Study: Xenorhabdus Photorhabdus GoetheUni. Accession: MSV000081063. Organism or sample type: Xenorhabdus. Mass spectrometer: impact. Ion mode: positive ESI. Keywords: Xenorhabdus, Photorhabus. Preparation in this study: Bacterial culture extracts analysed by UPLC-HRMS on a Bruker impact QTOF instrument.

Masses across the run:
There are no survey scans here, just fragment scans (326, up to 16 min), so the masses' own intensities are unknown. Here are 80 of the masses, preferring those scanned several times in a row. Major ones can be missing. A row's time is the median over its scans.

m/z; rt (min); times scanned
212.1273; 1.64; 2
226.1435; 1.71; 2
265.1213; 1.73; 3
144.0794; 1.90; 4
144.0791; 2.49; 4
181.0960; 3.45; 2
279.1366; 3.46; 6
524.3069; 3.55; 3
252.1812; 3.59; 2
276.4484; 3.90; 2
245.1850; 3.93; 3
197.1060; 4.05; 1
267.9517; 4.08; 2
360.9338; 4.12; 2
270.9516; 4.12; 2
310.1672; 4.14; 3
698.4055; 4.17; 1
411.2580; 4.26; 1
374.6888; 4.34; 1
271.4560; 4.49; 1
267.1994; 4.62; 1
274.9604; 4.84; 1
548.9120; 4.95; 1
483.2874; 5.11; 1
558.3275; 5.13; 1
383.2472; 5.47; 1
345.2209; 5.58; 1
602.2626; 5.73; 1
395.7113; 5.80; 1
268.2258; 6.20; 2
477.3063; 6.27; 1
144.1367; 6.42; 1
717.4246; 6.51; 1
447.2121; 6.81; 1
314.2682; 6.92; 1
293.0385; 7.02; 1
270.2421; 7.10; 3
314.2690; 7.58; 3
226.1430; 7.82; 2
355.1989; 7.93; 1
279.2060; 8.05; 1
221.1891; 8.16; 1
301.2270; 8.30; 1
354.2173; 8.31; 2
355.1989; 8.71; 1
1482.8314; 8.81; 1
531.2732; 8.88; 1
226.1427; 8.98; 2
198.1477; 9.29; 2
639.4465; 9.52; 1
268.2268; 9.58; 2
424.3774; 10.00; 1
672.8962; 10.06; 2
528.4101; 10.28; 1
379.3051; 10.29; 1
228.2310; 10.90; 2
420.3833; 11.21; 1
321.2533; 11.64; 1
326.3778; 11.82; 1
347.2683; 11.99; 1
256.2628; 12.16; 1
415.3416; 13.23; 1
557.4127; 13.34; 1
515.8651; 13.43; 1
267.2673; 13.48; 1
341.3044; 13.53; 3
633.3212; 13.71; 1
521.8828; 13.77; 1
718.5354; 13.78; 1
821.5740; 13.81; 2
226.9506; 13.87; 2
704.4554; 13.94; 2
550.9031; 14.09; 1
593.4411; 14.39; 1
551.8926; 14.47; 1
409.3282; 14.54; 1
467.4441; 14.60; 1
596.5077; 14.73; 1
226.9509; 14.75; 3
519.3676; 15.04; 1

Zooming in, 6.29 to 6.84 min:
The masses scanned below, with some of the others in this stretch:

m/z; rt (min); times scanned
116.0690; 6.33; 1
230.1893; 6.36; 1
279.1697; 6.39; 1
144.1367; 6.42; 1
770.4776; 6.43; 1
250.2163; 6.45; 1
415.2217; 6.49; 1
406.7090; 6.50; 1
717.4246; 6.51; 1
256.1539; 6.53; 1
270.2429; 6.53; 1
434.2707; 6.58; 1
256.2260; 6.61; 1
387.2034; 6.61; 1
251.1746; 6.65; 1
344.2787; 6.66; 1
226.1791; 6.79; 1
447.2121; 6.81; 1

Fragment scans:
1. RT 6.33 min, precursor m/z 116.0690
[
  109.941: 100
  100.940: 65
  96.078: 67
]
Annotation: Tentative composition C5H10NO2+. Much of the strong signal is not assigned to this ion.

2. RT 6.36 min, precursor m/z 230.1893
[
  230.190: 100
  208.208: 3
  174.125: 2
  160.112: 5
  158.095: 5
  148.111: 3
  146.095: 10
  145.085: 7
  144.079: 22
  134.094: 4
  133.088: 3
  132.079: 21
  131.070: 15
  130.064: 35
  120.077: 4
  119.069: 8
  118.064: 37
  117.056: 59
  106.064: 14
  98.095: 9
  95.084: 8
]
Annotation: Ion formula C16H24N+; adduct and structure open.
Peak formulas, by exact mass: 230.190 = precursor; 160.112 = C11H14N+ loss of C5H10; 158.095 = C11H12N+ loss of C5H12; 148.111 = C10H14N+ loss of C6H10; 146.095 = C10H12N+ loss of C6H12; 144.079 = C10H10N+ loss of C6H14; 134.094 = C9H12N+ loss of C7H12; 132.079 = C9H10N+ loss of C7H14; 130.064 = C9H8N+ loss of C7H16; 118.064 = C8H8N+ loss of C8H16; 106.064 = C7H8N+ loss of C9H16; 98.095 = C6H12N+ loss of C10H12; 95.084 = C7H11+ loss of C9H13N

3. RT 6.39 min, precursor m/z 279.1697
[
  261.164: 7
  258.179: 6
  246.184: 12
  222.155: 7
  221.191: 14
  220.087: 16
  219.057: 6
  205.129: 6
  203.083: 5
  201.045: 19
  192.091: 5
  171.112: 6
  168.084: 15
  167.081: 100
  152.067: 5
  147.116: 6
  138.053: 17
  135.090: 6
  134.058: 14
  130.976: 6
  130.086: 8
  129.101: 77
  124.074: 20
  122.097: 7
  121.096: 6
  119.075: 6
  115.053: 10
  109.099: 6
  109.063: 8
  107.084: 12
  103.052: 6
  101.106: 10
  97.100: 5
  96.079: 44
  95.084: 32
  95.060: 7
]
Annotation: Fragments with one fitting formula: 122.097 C8H12N+, 101.106 C5H13N2+, 97.100 C7H13+. Tentative formulas, best first: C15H23N2O3+, score 0.21. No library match.

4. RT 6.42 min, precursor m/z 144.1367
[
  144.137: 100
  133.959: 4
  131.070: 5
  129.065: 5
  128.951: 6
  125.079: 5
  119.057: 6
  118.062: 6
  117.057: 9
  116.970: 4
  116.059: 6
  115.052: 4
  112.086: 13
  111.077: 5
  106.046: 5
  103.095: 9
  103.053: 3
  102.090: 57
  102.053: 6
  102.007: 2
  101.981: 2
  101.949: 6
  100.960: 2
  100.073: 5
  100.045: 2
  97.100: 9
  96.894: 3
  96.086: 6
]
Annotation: Tentative composition C8H18NO+.
Peak formulas, by exact mass: 144.137 = precursor; 102.090 = C5H12NO+ loss of C3H6; 100.073 = C5H10NO+ loss of C3H8; 97.100 = C7H13+ loss of CH5NO

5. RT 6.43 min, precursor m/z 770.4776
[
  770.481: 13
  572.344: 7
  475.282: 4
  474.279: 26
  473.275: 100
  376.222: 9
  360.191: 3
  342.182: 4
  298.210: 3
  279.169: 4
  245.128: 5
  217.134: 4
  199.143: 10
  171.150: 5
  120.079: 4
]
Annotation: Likely formula C40H63N7O8 ([M+H]+, ion C40H64N7O8+). Class: Polypeptides.
Peak formulas, by exact mass: 770.481 = precursor; 217.134 = C13H17N2O+; 199.143 = C10H19N2O2+
Structure candidates for C40H63N7O8 [M+H]+, most likely first: CC(C)CC(NC(=O)C(Cc1ccccc1)NC(=O)C1CCCN1C(=O)C1CCCN1C(=O)C(NC(=O)C(NC(=O)C(N)C(C)C)C(C)C)C(C)C)C(=O)O (in silico) 0.15; something else 0.85

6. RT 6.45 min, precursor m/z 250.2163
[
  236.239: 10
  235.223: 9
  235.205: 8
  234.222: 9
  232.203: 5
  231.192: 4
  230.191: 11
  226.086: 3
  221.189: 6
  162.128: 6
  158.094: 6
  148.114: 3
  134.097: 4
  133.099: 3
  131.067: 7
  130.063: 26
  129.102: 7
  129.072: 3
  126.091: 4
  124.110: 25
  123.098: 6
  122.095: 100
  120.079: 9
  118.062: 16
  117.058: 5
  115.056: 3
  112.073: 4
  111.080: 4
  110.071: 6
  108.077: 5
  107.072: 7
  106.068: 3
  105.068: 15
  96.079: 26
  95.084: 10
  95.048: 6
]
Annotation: Tentative composition C16H28NO+.
Peak formulas, by exact mass: 232.203 = C16H26N+ loss of H2O; 221.189 = C15H25O+ loss of CH3N; 124.110 = C8H14N+ loss of C8H14O; 122.095 = C8H12N+ loss of C8H16O; 120.079 = C8H10N+ loss of C8H18O; 118.062 = C8H8N+; 112.073 = C6H10NO+ loss of C10H18; 105.068 = C8H9+ loss of C8H19NO; 96.079 = C6H10N+ loss of C10H18O; 95.084 = C7H11+ loss of C9H17NO; 95.048 = C6H7O+ loss of C10H21N

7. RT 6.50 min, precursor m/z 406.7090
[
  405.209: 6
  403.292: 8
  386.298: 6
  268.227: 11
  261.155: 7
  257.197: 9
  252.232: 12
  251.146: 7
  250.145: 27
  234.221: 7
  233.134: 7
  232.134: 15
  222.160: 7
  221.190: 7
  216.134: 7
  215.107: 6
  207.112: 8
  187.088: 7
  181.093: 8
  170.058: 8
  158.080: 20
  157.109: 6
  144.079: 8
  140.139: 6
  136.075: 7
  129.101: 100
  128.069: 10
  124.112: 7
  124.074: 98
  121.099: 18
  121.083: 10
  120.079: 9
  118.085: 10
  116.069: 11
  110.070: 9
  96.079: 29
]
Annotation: Fragments with one fitting formula: 124.112 C8H14N+, 121.083 C5H13O3+, 118.085 C5H12NO2+, 116.069 C5H10NO2+. Formula: undetermined. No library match.

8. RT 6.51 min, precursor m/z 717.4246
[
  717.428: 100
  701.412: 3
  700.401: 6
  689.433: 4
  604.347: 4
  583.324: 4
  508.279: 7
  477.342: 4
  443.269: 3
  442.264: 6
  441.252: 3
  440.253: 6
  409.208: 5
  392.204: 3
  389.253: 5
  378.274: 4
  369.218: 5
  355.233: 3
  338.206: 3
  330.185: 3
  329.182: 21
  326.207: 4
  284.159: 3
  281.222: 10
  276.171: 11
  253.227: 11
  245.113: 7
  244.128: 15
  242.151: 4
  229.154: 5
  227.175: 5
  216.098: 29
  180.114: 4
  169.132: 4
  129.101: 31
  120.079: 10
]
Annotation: Tentative formulas, best first: C34H61N4O12+, score 0.29; C46H57N2O5+, score 0.08. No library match.

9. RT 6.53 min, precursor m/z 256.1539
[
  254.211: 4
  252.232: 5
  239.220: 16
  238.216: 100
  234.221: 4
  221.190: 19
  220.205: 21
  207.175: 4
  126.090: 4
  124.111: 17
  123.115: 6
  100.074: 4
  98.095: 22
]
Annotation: Tentative composition C13H22NO4+. A better scan would help confirm this. Much of the strong signal is not assigned to this ion.

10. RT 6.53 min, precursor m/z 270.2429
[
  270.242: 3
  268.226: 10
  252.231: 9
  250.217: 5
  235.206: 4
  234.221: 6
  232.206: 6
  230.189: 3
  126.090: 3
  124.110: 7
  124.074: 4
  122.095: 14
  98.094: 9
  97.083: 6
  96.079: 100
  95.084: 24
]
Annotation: Likely formula C16H31NO2 ([M+H]+, ion C16H32NO2+).
Peak formulas, by exact mass: 270.242 = precursor; 252.231 = C16H30NO+ loss of H2O; 235.206 = C16H27O+ loss of H2O + NH3; 234.221 = C16H28N+ loss of 2 H2O; 124.110 = C8H14N+ loss of C8H18O2; 122.095 = C8H12N+; 98.094 = C6H12N+ loss of C10H20O2; 96.079 = C6H10N+ loss of C10H22O2; 95.084 = C7H11+ loss of C9H21NO2

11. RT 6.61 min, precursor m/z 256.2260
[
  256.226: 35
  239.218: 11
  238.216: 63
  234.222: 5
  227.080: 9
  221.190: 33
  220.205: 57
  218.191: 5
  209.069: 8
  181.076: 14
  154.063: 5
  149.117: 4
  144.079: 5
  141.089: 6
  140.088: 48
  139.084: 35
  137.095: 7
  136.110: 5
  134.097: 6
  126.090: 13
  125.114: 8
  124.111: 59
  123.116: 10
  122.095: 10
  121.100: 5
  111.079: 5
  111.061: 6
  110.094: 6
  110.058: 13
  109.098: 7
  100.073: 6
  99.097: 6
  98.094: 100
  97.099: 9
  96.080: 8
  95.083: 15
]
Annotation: Likely formula C15H29NO2 ([M+H]+, ion C15H30NO2+).
Peak formulas, by exact mass: 256.226 = precursor; 238.216 = C15H28NO+ loss of H2O; 221.190 = C15H25O+ loss of H2O + NH3; 220.205 = C15H26N+ loss of 2 H2O; 137.095 = C9H13O+; 136.110 = C9H14N+; 134.097 = C9H12N+; 126.090 = C7H12NO+ loss of C8H18O; 124.111 = C8H14N+ loss of C7H16O2; 123.116 = C9H15+ loss of C6H15NO2; 122.095 = C8H12N+; 121.100 = C9H13+; 111.079 = C7H11O+ loss of C8H19NO; 110.094 = C7H12N+ loss of C8H18O2; 110.058 = C6H8NO+; 100.073 = C5H10NO+ loss of C10H20O; 98.094 = C6H12N+ loss of C9H18O2; 97.099 = C7H13+ loss of C8H17NO2; 96.080 = C6H10N+ loss of C9H20O2; 95.083 = C7H11+ loss of C8H19NO2

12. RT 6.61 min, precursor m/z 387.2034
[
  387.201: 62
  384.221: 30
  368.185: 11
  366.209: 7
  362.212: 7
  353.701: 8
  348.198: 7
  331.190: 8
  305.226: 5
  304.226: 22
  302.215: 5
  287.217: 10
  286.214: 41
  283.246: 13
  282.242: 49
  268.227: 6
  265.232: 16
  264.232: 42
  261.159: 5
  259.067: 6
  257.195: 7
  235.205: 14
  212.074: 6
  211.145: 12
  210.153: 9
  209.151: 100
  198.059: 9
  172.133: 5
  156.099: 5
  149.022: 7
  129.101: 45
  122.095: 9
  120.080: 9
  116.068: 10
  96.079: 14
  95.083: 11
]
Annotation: Tentative composition C23H28N2NaO2+. Another ion of the same compound would help confirm this.

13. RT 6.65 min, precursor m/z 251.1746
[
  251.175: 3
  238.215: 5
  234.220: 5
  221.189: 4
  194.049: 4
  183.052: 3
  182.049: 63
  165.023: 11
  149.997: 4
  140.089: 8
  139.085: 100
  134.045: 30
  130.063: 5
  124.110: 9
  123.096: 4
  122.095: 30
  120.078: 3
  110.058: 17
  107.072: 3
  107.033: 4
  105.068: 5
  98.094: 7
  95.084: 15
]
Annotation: Likely formula C14H22N2O2 ([M+H]+, ion C14H23N2O2+).
Peak formulas, by exact mass: 251.175 = precursor; 139.085 = C7H11N2O+ loss of C7H12O; 130.063 = C9H8N+; 124.110 = C8H14N+ loss of C6H9NO2; 122.095 = C8H12N+ loss of C6H11NO2; 110.058 = C6H8NO+ loss of C8H15NO; 105.068 = C8H9+ loss of C6H14N2O2; 98.094 = C6H12N+ loss of C8H11NO2; 95.084 = C7H11+ loss of C7H12N2O2
Structure candidates for C14H22N2O2 [M+H]+, most likely first: Pyrrolizixenamide B, CCCCCCC(=O)NC1=CC(=O)C2CCCN12 0.21; Pyrrolizixenamide D, CC(C)CCCC(=O)NC1=CC(=O)C2CCCN12 0.11; something else 0.68

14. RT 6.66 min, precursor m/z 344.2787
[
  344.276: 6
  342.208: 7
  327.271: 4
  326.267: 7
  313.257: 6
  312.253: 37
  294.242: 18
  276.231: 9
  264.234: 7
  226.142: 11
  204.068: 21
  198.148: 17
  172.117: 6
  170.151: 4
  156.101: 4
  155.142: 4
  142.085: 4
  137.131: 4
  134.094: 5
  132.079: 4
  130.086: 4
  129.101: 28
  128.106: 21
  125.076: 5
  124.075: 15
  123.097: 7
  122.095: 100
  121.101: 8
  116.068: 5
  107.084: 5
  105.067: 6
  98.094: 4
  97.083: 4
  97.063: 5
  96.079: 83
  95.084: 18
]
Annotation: Ion formula C19H38NO4+; adduct and structure open.
Peak formulas, by exact mass: 344.276 = precursor; 326.267 = C19H36NO3+ loss of H2O; 312.253 = C18H34NO3+ loss of CH4O; 294.242 = C18H32NO2+; 276.231 = C18H30NO+; 198.148 = C11H20NO2+ loss of C8H18O2; 170.151 = C10H20NO+ loss of C9H18O3; 156.101 = C8H14NO2+ loss of C11H24O2; 137.131 = C10H17+; 134.094 = C9H12N+; 132.079 = C9H10N+; 128.106 = C7H14NO+; 124.075 = C7H10NO+; 122.095 = C8H12N+; 121.101 = C9H13+; 116.068 = C5H10NO2+; 107.084 = C8H11+; 105.067 = C8H9+; 98.094 = C6H12N+; 97.063 = C6H9O+; 96.079 = C6H10N+; 95.084 = C7H11+

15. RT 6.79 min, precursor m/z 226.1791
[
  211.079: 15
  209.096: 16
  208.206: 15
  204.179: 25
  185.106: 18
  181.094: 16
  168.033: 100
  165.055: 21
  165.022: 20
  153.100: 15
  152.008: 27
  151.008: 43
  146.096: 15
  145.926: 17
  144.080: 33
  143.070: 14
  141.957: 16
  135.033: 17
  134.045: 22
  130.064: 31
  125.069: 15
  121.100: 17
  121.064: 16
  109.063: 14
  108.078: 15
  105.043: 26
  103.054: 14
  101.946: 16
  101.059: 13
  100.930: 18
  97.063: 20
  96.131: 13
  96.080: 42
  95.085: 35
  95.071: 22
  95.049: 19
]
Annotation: Tentative composition C13H24NO2+. Much of the strong signal is not assigned to this ion.

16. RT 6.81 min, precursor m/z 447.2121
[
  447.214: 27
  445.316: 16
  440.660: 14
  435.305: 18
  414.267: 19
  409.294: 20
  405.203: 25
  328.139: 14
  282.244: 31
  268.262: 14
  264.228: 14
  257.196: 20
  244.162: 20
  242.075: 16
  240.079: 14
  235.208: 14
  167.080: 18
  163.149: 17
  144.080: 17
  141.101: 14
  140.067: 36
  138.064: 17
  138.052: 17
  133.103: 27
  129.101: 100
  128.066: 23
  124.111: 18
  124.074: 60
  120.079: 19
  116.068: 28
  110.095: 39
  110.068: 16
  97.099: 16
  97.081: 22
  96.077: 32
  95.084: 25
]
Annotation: Losses from the precursor: C2H2O to 405.203. Fragments with one fitting formula: 116.068 C5H10NO2+, 97.099 C7H13+. Formula: undetermined. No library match.

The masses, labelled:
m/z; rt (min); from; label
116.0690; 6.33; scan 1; tentatively C5H10NO2+ (the spectrum may be mixed)
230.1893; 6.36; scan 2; C16H24N+
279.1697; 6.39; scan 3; no label
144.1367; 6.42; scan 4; tentatively C8H18NO+
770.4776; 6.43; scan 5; probably C40H63N7O8 [M+H]+
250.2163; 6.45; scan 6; tentatively C16H28NO+
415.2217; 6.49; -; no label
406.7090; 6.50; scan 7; no label
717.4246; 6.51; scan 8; no label
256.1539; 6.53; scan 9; tentatively C13H22NO4+ (the spectrum may be mixed)
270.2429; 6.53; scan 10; probably C16H31NO2 [M+H]+
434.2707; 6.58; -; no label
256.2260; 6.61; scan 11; probably C15H29NO2 [M+H]+
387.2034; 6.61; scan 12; tentatively C23H28N2NaO2+
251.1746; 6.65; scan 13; probably C14H22N2O2 [M+H]+
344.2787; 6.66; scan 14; C19H38NO4+
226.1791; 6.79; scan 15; tentatively C13H24NO2+ (the spectrum may be mixed)
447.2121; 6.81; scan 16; no label